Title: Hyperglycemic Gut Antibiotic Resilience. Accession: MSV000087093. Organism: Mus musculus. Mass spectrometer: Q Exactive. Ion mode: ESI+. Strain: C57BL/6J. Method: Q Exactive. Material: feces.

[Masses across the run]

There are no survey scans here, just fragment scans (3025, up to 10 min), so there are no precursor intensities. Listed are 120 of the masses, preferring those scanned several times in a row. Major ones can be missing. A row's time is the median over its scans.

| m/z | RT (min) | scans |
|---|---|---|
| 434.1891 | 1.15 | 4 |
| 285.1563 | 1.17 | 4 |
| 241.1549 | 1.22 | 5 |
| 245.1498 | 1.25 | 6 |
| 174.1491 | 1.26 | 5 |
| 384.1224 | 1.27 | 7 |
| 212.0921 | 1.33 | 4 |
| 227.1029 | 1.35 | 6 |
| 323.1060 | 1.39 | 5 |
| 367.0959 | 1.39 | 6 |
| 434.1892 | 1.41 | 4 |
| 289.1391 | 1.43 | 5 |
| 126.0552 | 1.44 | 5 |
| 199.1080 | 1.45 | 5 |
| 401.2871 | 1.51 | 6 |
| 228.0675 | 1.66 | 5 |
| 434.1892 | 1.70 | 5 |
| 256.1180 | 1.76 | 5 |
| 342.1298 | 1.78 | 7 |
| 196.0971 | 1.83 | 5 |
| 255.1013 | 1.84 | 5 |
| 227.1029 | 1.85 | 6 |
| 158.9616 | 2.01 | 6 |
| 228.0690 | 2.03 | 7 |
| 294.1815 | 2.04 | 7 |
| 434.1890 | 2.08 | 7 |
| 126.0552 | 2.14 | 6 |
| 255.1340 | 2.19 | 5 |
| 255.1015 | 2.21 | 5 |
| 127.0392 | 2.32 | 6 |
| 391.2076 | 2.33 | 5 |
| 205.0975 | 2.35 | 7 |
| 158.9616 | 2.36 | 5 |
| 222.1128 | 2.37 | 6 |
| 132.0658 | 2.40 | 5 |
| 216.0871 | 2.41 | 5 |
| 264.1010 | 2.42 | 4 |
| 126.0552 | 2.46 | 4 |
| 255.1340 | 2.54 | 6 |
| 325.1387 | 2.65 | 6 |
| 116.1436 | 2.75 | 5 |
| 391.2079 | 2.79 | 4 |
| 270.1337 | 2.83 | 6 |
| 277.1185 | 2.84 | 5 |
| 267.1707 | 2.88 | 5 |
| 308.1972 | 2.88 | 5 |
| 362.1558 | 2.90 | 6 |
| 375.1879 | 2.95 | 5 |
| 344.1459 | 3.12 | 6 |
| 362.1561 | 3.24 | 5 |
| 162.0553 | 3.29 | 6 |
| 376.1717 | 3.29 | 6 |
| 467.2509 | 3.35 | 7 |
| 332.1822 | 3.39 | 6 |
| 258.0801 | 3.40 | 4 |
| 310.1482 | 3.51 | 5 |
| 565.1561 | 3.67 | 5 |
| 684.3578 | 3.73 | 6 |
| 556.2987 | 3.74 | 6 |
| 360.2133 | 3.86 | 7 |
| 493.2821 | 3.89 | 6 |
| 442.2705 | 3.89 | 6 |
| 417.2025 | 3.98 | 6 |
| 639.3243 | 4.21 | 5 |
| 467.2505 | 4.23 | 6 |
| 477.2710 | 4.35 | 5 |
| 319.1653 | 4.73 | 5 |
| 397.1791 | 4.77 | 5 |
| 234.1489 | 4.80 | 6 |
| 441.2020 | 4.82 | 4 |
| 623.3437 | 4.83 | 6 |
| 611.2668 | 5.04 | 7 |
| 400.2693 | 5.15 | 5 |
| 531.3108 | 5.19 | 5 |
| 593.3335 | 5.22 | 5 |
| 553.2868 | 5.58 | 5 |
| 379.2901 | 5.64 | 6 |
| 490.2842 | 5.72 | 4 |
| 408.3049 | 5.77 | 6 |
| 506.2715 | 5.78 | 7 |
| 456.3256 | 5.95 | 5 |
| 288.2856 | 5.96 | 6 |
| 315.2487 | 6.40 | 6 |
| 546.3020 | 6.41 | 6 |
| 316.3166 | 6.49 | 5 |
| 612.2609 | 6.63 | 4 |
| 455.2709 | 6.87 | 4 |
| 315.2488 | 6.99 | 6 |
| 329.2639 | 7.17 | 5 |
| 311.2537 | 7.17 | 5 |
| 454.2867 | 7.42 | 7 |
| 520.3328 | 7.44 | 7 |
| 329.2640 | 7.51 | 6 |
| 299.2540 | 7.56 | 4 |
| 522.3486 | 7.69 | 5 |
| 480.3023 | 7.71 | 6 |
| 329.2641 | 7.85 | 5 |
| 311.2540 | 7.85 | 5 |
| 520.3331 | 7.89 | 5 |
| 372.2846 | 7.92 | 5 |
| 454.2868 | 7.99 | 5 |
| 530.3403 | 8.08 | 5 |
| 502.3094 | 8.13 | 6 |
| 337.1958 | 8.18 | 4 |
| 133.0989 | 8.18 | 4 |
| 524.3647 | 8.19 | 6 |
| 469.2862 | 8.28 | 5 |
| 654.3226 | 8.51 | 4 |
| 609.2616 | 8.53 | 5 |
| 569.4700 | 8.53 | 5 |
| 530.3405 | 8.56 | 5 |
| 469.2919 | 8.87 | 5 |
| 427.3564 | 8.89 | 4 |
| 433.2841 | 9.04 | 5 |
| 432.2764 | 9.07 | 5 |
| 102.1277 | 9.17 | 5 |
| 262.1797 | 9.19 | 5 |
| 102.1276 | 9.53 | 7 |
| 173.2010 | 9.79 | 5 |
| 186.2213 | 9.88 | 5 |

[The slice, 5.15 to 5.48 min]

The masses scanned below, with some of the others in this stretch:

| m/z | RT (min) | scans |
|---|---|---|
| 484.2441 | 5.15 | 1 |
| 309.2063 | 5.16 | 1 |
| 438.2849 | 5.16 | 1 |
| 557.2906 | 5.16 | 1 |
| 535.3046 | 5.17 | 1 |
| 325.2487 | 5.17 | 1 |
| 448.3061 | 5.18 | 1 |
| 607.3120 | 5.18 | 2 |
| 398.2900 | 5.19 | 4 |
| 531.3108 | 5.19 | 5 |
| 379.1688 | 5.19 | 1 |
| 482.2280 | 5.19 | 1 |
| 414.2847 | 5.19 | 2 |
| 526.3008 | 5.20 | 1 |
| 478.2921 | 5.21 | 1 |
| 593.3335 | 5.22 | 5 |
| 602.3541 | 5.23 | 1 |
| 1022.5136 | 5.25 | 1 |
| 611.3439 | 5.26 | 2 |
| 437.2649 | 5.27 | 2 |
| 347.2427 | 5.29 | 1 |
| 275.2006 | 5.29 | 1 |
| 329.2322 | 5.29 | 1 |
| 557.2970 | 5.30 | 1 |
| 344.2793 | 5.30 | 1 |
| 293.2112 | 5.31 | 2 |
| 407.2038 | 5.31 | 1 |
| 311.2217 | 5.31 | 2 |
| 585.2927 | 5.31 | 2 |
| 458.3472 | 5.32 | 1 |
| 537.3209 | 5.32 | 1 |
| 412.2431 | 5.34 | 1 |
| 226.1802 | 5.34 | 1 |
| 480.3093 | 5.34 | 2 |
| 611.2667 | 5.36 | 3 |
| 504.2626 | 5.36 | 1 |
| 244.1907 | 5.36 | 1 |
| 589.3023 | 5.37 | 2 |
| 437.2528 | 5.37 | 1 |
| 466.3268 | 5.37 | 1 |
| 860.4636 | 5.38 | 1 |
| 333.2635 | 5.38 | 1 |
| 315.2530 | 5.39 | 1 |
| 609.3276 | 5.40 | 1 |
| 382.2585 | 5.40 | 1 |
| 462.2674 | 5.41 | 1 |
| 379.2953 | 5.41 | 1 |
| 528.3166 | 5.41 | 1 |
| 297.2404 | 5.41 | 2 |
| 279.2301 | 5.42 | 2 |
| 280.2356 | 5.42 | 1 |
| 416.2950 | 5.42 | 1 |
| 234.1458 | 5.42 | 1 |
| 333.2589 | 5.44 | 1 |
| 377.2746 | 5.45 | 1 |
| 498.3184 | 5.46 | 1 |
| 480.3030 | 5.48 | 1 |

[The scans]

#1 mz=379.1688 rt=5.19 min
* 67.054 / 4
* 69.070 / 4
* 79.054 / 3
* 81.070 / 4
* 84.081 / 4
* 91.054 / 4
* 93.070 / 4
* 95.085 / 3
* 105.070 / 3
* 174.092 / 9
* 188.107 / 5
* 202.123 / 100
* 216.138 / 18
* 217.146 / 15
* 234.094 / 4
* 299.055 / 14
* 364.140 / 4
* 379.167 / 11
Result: Best ion formula, uncertain: C19H27N2O4S+. This ion alone may not settle the call.
Peak assignments: m/z 379.167 C19H27N2O4S+ (precursor); m/z 234.094 C13H16NOS+; m/z 217.146 C14H19NO+•; m/z 216.138 C14H18NO+; m/z 202.123 C13H16NO+; m/z 188.107 C12H14NO+; m/z 174.092 C11H12NO+; m/z 91.054 C7H7+; m/z 84.081 C5H10N+; m/z 81.070 C6H9+; m/z 69.070 C5H9+

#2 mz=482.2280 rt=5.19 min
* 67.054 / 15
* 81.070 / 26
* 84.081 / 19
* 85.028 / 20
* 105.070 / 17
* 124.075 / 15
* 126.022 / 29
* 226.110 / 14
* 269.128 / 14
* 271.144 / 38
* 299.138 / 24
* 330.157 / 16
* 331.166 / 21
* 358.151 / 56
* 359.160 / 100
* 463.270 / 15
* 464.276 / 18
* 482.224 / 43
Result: Fragments with one fitting formula: 105.070 C8H9+, 85.028 C4H5O2+, 84.081 C5H10N+, 81.070 C6H9+, 67.054 C5H7+.

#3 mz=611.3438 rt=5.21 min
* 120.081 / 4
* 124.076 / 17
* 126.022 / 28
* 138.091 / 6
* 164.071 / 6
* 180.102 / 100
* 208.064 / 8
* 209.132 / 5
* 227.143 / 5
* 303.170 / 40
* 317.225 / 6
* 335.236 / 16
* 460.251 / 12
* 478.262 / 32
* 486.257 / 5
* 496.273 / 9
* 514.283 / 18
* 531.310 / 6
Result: Best ion formula, uncertain: C33H47N4O7+. This ion alone may not settle the call.
Peak assignments: m/z 514.283 C32H38N2O4+•; m/z 486.257 C26H36N3O6+; m/z 478.262 C32H34N2O2+•; m/z 460.251 C32H32N2O+•; m/z 335.236 C24H31O+; m/z 317.225 C24H29+; m/z 303.170 C17H23N2O3+; m/z 227.143 C16H19O+; m/z 209.132 C16H17+; m/z 180.102 C10H14NO2+; m/z 164.071 C9H10NO2+; m/z 138.091 C8H12NO+; m/z 124.076 C7H10NO+; m/z 120.081 C8H10N+

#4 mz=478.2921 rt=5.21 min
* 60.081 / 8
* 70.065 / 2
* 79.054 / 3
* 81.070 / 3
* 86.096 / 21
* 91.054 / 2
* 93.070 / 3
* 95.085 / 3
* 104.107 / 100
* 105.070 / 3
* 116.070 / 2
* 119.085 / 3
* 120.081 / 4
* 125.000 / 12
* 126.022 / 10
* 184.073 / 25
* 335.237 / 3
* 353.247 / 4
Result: Ion C23H45NO7P+, likely [M+H]+ of C23H44NO7P; structure open. Class: Glycerophospholipids.
Peak assignments: m/z 184.073 C5H15NO4P+; m/z 125.000 C2H6O4P+; m/z 104.107 C5H14NO+; m/z 86.096 C5H12N+; m/z 60.081 C3H10N+

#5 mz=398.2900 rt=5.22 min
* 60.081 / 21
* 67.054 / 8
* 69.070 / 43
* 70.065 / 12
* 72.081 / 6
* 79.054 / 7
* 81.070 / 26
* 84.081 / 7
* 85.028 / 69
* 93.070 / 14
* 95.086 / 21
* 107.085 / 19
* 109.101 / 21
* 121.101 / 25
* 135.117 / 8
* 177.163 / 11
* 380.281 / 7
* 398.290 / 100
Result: CAR 15:2;O, C22H39NO5, [M+H]+; acylcarnitine by its class-specific fragments.
Peak assignments: m/z 398.290 C22H40NO5+ (precursor); m/z 380.281 C22H38NO4+ (loss of H2O); m/z 177.163 C13H21+; m/z 135.117 C10H15+; m/z 121.101 C9H13+; m/z 109.101 C8H13+; m/z 107.085 C8H11+; m/z 95.086 C7H11+; m/z 93.070 C7H9+; m/z 85.028 C4H5O2+; m/z 84.081 C5H10N+; m/z 81.070 C6H9+; m/z 79.054 C6H7+; m/z 72.081 C4H10N+; m/z 70.065 C4H8N+; m/z 69.070 C5H9+; m/z 67.054 C5H7+; m/z 60.081 C3H10N+

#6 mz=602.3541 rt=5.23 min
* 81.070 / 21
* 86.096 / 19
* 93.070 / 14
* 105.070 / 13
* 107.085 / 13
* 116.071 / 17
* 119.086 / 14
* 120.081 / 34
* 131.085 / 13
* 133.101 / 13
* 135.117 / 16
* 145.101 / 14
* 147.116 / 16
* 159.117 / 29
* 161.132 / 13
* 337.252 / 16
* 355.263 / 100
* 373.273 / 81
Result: Composition C30H52NO11+; not identified further. Class: Steroids and steroid derivatives.
Peak assignments: m/z 373.273 C24H37O3+; m/z 161.132 C12H17+; m/z 159.117 C12H15+; m/z 147.116 C11H15+; m/z 145.101 C11H13+; m/z 135.117 C10H15+; m/z 133.101 C10H13+; m/z 131.085 C10H11+; m/z 119.086 C9H11+; m/z 107.085 C8H11+; m/z 105.070 C8H9+; m/z 93.070 C7H9+; m/z 81.070 C6H9+

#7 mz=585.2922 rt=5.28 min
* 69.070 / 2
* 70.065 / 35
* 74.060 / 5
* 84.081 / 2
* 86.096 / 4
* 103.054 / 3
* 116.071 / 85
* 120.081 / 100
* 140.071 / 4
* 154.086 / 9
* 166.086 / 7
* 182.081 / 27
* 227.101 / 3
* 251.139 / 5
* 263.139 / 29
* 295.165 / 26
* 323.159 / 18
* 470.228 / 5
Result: Ion C30H41N4O8+, likely [M+H]+ of C30H40N4O8; structure open. Class: Carboxylic acids and derivatives.
Peak assignments: m/z 470.228 C25H32N3O6+; m/z 323.159 C16H23N2O5+; m/z 295.165 C15H23N2O4+; m/z 263.139 C14H19N2O3+; m/z 251.139 C13H19N2O3+; m/z 182.081 C9H12NO3+; m/z 166.086 C9H12NO2+; m/z 154.086 C8H12NO2+; m/z 120.081 C8H10N+; m/z 116.071 C5H10NO2+; m/z 74.060 C3H8NO+; m/z 70.065 C4H8N+

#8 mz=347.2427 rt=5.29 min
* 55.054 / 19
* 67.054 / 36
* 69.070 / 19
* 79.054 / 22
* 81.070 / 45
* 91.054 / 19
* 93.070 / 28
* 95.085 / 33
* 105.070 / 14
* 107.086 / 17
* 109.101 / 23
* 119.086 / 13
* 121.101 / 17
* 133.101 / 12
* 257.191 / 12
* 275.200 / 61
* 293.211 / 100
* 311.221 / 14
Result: Ion C18H35O6+, likely [M+H]+ of C18H34O6; structure open. Class: Fatty Acyls.
Peak assignments: m/z 311.221 C18H31O4+ (loss of 2 H2O); m/z 293.211 C18H29O3+ (loss of 3 H2O); m/z 275.200 C18H27O2+; m/z 257.191 C18H25O+; m/z 133.101 C10H13+; m/z 121.101 C9H13+; m/z 119.086 C9H11+; m/z 109.101 C8H13+; m/z 107.086 C8H11+; m/z 105.070 C8H9+; m/z 95.085 C7H11+; m/z 93.070 C7H9+; m/z 91.054 C7H7+; m/z 81.070 C6H9+; m/z 79.054 C6H7+; m/z 69.070 C5H9+; m/z 67.054 C5H7+; m/z 55.054 C4H7+

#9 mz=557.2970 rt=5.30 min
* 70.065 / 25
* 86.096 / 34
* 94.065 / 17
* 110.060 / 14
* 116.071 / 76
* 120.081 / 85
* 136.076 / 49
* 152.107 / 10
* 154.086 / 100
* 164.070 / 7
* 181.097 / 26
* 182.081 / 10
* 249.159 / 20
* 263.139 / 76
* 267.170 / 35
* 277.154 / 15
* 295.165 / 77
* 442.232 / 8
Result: Ion C29H41N4O7+, likely [M+H]+ of C29H40N4O7; structure open.
Peak assignments: m/z 442.232 C24H32N3O5+; m/z 295.165 C15H23N2O4+; m/z 277.154 C15H21N2O3+; m/z 267.170 C14H23N2O3+; m/z 263.139 C14H19N2O3+; m/z 249.159 C14H21N2O2+; m/z 182.081 C9H12NO3+; m/z 181.097 C9H13N2O2+; m/z 164.070 C9H10NO2+; m/z 154.086 C8H12NO2+; m/z 152.107 C9H14NO+; m/z 136.076 C8H10NO+; m/z 120.081 C8H10N+; m/z 116.071 C5H10NO2+; m/z 110.060 C6H8NO+; m/z 94.065 C6H8N+; m/z 86.096 C5H12N+; m/z 70.065 C4H8N+

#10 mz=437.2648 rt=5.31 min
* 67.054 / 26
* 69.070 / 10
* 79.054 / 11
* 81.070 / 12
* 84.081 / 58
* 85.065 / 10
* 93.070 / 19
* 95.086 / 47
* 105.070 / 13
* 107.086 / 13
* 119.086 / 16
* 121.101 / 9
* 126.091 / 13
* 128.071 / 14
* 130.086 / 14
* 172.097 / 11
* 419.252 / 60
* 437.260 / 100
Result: Formula candidates: C23H37N2O6+, score 0.80. The first would be C23H36N2O6 as [M+H]+. Assuming C23H37N2O6+: peaks explained: 419.252 C23H35N2O5+, 172.097 C8H14NO3+, 130.086 C6H12NO2+, 128.071 C6H10NO2+, 126.091 C7H12NO+, 121.101 C9H13+, 119.086 C9H11+, 107.086 C8H11+, 105.070 C8H9+, 95.086 C7H11+, 93.070 C7H9+, 85.065 C5H9O+, 84.081 C5H10N+, 81.070 C6H9+, 79.054 C6H7+, 69.070 C5H9+, 67.054 C5H7+.

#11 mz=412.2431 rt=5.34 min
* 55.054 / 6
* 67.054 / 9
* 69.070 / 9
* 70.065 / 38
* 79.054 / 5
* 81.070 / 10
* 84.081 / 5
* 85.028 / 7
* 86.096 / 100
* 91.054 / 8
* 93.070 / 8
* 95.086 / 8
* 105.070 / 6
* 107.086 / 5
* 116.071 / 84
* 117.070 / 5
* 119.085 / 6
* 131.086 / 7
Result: Best ion formula, uncertain: C20H34N3O6+.
Peak assignments: m/z 131.086 C10H11+; m/z 119.085 C9H11+; m/z 117.070 C9H9+; m/z 116.071 C5H10NO2+; m/z 107.086 C8H11+; m/z 105.070 C8H9+; m/z 95.086 C7H11+; m/z 93.070 C7H9+; m/z 91.054 C7H7+; m/z 86.096 C5H12N+; m/z 85.028 C4H5O2+; m/z 84.081 C5H10N+; m/z 81.070 C6H9+; m/z 79.054 C6H7+; m/z 70.065 C4H8N+; m/z 69.070 C5H9+; m/z 67.054 C5H7+; m/z 55.054 C4H7+

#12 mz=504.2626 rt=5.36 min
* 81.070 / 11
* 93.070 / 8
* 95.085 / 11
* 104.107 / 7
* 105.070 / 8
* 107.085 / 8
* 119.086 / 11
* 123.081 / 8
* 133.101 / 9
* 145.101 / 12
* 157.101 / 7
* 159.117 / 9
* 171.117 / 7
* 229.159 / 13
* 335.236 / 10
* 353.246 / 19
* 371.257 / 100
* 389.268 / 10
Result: Composition C24H42NO8S+; not identified further. Much of the strong signal is not assigned to this ion.

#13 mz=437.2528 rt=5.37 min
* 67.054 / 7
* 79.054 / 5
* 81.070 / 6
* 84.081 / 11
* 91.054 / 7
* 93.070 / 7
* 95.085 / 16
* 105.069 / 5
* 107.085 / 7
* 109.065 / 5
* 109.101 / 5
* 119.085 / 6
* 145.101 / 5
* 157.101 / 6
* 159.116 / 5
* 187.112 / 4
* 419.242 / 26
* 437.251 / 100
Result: Precursor loses H2O to 419.242. Fragments with one fitting formula: 159.116 C12H15+, 157.101 C12H13+, 145.101 C11H13+, 119.085 C9H11+, 109.101 C8H13+, 107.085 C8H11+, 105.069 C8H9+, 95.085 C7H11+, 93.070 C7H9+, 91.054 C7H7+, 84.081 C5H10N+, 81.070 C6H9+, 79.054 C6H7+, 67.054 C5H7+. Formula candidates: C23H34N4NaO3+, score 0.08.

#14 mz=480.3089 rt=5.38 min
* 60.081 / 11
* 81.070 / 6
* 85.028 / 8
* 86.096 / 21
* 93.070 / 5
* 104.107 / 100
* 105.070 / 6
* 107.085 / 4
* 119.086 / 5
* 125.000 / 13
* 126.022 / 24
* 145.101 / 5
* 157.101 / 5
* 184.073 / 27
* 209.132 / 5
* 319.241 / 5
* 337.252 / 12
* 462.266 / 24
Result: A weak lead: LPC 15:1, C23H46NO7P, [M+H]+.
Peak assignments: m/z 337.252 C17H38O4P+; m/z 319.241 C17H36O3P+; m/z 209.132 C16H17+; m/z 184.073 C5H15NO4P+; m/z 157.101 C12H13+; m/z 145.101 C11H13+; m/z 125.000 C2H6O4P+; m/z 119.086 C9H11+; m/z 107.085 C8H11+; m/z 105.070 C8H9+; m/z 104.107 C5H14NO+; m/z 93.070 C7H9+; m/z 86.096 C5H12N+; m/z 85.028 C4H5O2+; m/z 81.070 C6H9+; m/z 60.081 C3H10N+

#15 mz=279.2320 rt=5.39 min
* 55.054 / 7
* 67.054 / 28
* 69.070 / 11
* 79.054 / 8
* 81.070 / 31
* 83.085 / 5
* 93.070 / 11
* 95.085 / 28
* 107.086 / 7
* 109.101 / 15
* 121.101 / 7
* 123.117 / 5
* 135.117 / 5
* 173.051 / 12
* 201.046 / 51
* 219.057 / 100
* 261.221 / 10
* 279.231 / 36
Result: Composition C18H31O2+; not identified further.

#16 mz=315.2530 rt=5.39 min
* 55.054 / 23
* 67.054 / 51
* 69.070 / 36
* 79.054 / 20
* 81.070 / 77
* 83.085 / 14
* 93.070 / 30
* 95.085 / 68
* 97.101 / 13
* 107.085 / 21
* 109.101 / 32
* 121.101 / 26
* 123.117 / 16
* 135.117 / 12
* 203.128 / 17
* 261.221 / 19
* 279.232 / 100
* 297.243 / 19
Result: A weak lead: FA 18:1;O2, C18H34O4, [M+H]+.
Peak assignments: m/z 297.243 C18H33O3+ (loss of H2O); m/z 279.232 C18H31O2+ (loss of 2 H2O); m/z 261.221 C18H29O+ (loss of 3 H2O); m/z 203.128 C10H19O4+; m/z 135.117 C10H15+; m/z 123.117 C9H15+; m/z 121.101 C9H13+; m/z 109.101 C8H13+; m/z 107.085 C8H11+; m/z 97.101 C7H13+; m/z 95.085 C7H11+; m/z 93.070 C7H9+; m/z 83.085 C6H11+; m/z 81.070 C6H9+; m/z 79.054 C6H7+; m/z 69.070 C5H9+; m/z 67.054 C5H7+; m/z 55.054 C4H7+

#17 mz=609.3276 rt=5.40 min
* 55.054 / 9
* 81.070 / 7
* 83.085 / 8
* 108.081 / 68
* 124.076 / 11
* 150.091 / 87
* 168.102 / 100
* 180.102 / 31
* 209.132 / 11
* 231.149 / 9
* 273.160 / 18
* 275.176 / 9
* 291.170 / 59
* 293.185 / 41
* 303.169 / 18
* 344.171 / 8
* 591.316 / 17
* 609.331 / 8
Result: Ion C33H45N4O7+, likely [M+H]+ of C33H44N4O7; structure open. Class: Tetrapyrroles and derivatives. A better scan would help confirm this.
Candidates for C33H44N4O7 [M+H]+, with the chance of each: 22% CCC1=C(C)C(Cc2[nH]c(Cc3[nH]c(CC4NC(=O)C(C)=C4CCO)c(C)c3CCC(=O)O)c(CCC(=O)O)c2C)NC1=O; 3% CC=C1C(=O)NC(Cc2[nH]c(Cc3[nH]c(=CC4NC(=O)C(C)C4CC)c(=CO)c3CCC(=O)O)c(CCC(=O)O)c2C)C1C; 3% CCC1C(=O)NC(Cc2[nH]c(Cc3[nH]c(C=C4NC(=O)C(C)C4CC)c(C)c3CCC(=O)O)c(CCC(=O)O)c2C)C1=CO; 72% something else
Peak assignments: m/z 609.331 C33H45N4O7+ (precursor); m/z 591.316 C33H43N4O6+ (loss of H2O); m/z 344.171 C16H26NO7+; m/z 303.169 C17H23N2O3+; m/z 293.185 C16H25N2O3+; m/z 291.170 C16H23N2O3+; m/z 275.176 C16H23N2O2+; m/z 273.160 C16H21N2O2+; m/z 231.149 C14H19N2O+; m/z 209.132 C16H17+; m/z 180.102 C10H14NO2+; m/z 168.102 C9H14NO2+; m/z 150.091 C9H12NO+; m/z 124.076 C7H10NO+; m/z 108.081 C7H10N+; m/z 83.085 C6H11+; m/z 81.070 C6H9+; m/z 55.054 C4H7+

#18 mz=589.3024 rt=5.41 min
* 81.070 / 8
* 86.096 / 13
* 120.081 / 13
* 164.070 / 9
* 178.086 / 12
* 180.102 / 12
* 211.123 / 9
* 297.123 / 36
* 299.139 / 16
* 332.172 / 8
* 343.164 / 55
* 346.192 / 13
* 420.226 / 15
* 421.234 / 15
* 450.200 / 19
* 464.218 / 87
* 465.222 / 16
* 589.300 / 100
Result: Ion C33H41N4O6+, likely [M+H]+ of C33H40N4O6; structure open. Class: Tetrapyrroles and derivatives.
Candidates for C33H40N4O6 [M+H]+, with the chance of each: 12% CC=C1C(=Cc2[nH]c(C=C3N=C(CC4NC(=O)C(CC)=C4C)C(C)=C3CCC(=O)O)c(CCC(=O)O)c2C)NC(=O)C1C (in silico); 88% something else
Peak assignments: m/z 589.300 C33H41N4O6+ (precursor); m/z 464.218 C26H30N3O5+; m/z 450.200 C25H28N3O5+; m/z 421.234 C22H33N2O6+; m/z 420.226 C25H30N3O3+; m/z 346.192 C22H24N3O+; m/z 343.164 C19H23N2O4+; m/z 299.139 C17H19N2O3+; m/z 297.123 C17H17N2O3+; m/z 211.123 C14H15N2+; m/z 180.102 C10H14NO2+; m/z 178.086 C10H12NO2+; m/z 164.070 C9H10NO2+; m/z 120.081 C8H10N+; m/z 86.096 C5H12N+; m/z 81.070 C6H9+

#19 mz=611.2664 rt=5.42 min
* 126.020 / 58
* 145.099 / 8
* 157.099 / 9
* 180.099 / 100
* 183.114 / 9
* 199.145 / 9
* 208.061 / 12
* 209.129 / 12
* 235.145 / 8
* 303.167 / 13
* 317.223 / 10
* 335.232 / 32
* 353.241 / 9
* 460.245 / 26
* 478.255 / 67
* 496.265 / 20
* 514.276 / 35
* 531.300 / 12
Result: Ion C26H47N2O10S2+, likely [M+NH4]+ of C26H43NO10S2; structure open.
Candidates for C26H43NO10S2 [M+NH4]+, with the chance of each: 6% CC(CCC(=O)NCCS(=O)(=O)O)C1CCC2C3C(=O)CC4CC(OS(=O)(=O)O)CCC4(C)C3CC(O)C12C (in silico); 4% CC(CCC(=O)NCCS(=O)(=O)O)C1CCC2C3C(OS(=O)(=O)O)CC4CC(=O)CCC4(C)C3CC(O)C12C (in silico); 90% something else
Peak assignments: m/z 531.300 C26H45NO10+•; m/z 335.232 C19H31N2O3+; m/z 317.223 C19H29N2O2+; m/z 235.145 C13H19N2O2+; m/z 209.129 C11H17N2O2+; m/z 208.061 C10H10NO4+; m/z 199.145 C10H19N2O2+

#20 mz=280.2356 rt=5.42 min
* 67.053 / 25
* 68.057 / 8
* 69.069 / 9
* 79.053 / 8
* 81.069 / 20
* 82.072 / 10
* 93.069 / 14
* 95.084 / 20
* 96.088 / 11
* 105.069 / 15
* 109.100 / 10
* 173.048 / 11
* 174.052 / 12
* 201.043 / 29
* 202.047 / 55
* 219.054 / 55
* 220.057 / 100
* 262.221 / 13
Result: Best ion formula, uncertain: C18H31O2+. The selected precursor is its M+1 isotope peak.

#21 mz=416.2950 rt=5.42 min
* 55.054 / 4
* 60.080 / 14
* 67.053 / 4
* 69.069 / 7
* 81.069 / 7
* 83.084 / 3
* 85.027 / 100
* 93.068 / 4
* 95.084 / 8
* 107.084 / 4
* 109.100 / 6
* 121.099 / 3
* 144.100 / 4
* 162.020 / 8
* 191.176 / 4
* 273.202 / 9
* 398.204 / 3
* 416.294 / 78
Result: Fragments with one fitting formula: 69.069 C5H9+, 60.080 C3H10N+.

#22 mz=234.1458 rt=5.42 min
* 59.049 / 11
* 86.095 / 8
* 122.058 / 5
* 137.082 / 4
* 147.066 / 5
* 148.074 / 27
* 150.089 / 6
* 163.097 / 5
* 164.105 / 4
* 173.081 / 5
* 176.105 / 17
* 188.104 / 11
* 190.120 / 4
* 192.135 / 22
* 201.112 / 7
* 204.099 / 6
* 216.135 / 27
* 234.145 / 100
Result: Precursor loses H2O to 216.135, C2H2O to 192.135, C2H6O to 188.104. Fragments with one fitting formula: 59.049 C3H7O+.

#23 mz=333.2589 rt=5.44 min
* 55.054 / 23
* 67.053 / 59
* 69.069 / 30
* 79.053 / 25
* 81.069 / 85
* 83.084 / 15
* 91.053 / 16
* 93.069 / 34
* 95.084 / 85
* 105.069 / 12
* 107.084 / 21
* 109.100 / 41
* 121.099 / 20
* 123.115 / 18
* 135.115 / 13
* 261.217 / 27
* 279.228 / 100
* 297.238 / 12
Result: Precursor loses 2 H2O to 297.238, 3 H2O to 279.228. Fragments with one fitting formula: 69.069 C5H9+, 55.054 C4H7+.

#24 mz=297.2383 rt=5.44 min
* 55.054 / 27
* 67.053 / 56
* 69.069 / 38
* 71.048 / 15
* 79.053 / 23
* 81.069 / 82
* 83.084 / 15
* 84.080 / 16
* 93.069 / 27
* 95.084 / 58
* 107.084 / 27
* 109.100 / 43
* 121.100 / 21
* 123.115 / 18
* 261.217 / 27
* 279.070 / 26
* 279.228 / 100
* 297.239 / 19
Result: Precursor loses H2O to 279.228, 2 H2O to 261.217. Fragments with one fitting formula: 69.069 C5H9+, 67.053 C5H7+, 55.054 C4H7+.

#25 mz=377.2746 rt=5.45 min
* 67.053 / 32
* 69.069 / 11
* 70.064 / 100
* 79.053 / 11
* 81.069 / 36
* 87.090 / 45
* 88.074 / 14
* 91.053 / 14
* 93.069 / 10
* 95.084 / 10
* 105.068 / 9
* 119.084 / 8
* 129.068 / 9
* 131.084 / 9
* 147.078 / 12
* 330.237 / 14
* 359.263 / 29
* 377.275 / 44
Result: Precursor loses H2O to 359.263. Fragments with one fitting formula: 70.064 C4H8N+, 69.069 C5H9+, 67.053 C5H7+.

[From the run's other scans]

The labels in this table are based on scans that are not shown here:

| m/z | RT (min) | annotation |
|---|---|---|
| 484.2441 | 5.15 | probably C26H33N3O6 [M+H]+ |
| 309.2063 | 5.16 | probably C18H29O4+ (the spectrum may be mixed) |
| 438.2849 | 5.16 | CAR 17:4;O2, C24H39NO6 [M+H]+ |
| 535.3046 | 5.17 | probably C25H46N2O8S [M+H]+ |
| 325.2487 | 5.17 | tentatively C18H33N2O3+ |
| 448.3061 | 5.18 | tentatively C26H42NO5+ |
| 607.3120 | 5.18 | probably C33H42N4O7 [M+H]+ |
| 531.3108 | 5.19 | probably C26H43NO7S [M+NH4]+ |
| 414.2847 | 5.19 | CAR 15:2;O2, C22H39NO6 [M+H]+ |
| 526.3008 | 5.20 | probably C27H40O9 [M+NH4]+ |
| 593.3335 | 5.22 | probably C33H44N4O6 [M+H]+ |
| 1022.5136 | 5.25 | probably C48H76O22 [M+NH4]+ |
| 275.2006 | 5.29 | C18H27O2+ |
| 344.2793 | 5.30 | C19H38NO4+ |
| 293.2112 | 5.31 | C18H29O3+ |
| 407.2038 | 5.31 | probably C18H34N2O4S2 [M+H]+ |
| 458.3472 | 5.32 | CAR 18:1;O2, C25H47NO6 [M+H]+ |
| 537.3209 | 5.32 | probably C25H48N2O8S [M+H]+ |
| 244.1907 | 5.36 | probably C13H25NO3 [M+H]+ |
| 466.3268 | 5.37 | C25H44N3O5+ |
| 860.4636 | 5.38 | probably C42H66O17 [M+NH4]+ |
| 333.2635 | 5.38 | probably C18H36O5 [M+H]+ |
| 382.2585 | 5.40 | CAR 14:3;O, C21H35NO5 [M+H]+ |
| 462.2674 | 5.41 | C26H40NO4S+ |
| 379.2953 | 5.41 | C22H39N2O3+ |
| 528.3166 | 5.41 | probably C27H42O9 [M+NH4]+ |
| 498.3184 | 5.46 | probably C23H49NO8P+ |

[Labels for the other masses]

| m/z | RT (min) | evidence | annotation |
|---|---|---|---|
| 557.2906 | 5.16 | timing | probably [M+Na]+ of the molecule that gives 535.3046 (C25H46N2O8S) |
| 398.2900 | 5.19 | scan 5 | CAR 15:2;O, C22H39NO5 [M+H]+ |
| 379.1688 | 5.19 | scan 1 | tentatively C19H27N2O4S+ |
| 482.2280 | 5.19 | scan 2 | no label |
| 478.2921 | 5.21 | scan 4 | probably C23H44NO7P [M+H]+ |
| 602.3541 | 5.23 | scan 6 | C30H52NO11+ |
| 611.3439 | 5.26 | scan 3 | tentatively C33H47N4O7+ |
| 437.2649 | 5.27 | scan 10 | no label |
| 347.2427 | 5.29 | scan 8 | probably C18H34O6 [M+H]+ |
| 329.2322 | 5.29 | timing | probably [M+H-H2O]+ of the molecule that gives 347.2427 (C18H34O6) |
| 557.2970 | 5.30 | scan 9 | probably C29H40N4O7 [M+H]+ |
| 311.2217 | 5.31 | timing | probably [M+H-2H2O]+ of the molecule that gives 347.2427 (C18H34O6) |
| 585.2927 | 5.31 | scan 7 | probably C30H40N4O8 [M+H]+ |
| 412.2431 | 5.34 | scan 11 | tentatively C20H34N3O6+ |
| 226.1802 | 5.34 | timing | probably [M+H-H2O]+ of the molecule that gives 244.1907 (C13H25NO3) |
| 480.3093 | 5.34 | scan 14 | tentatively LPC 15:1, C23H46NO7P [M+H]+ |
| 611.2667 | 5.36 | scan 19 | probably C26H43NO10S2 [M+NH4]+ |
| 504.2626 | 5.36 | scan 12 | probably C24H42NO8S+ (the spectrum may be mixed) |
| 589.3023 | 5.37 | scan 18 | probably C33H40N4O6 [M+H]+ |
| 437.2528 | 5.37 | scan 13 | no label |
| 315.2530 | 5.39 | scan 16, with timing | tentatively FA 18:1;O2, C18H34O4 [M+H]+, though it may just be [M+H-H2O]+ of the molecule that gives 333.2635 (C18H36O5) |
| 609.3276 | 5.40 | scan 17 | probably C33H44N4O7 [M+H]+ |
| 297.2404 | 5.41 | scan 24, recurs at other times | no label (perhaps background, or a peak's tail) |
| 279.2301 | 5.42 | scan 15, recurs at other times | probably C18H31O2+ (perhaps background, or a peak's tail) |
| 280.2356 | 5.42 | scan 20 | perhaps an isotope peak of C18H31O2+ |
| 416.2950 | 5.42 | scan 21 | no label |
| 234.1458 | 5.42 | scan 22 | no label |
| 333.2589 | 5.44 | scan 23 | no label |
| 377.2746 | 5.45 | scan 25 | no label |
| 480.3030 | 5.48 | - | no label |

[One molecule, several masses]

- At 5.17 min, 2 masses probably come from one molecule, C25H46N2O8S: 535.3046 [M+H]+ and 557.2906 [M+Na]+.
- At 5.29 min, 3 masses probably come from one molecule, C18H34O6: 347.2427 [M+H]+, 329.2322 [M+H-H2O]+ and 311.2217 [M+H-2H2O]+.
- At 5.36 min, 2 masses probably come from one molecule, C13H25NO3: 244.1907 [M+H]+ and 226.1802 [M+H-H2O]+.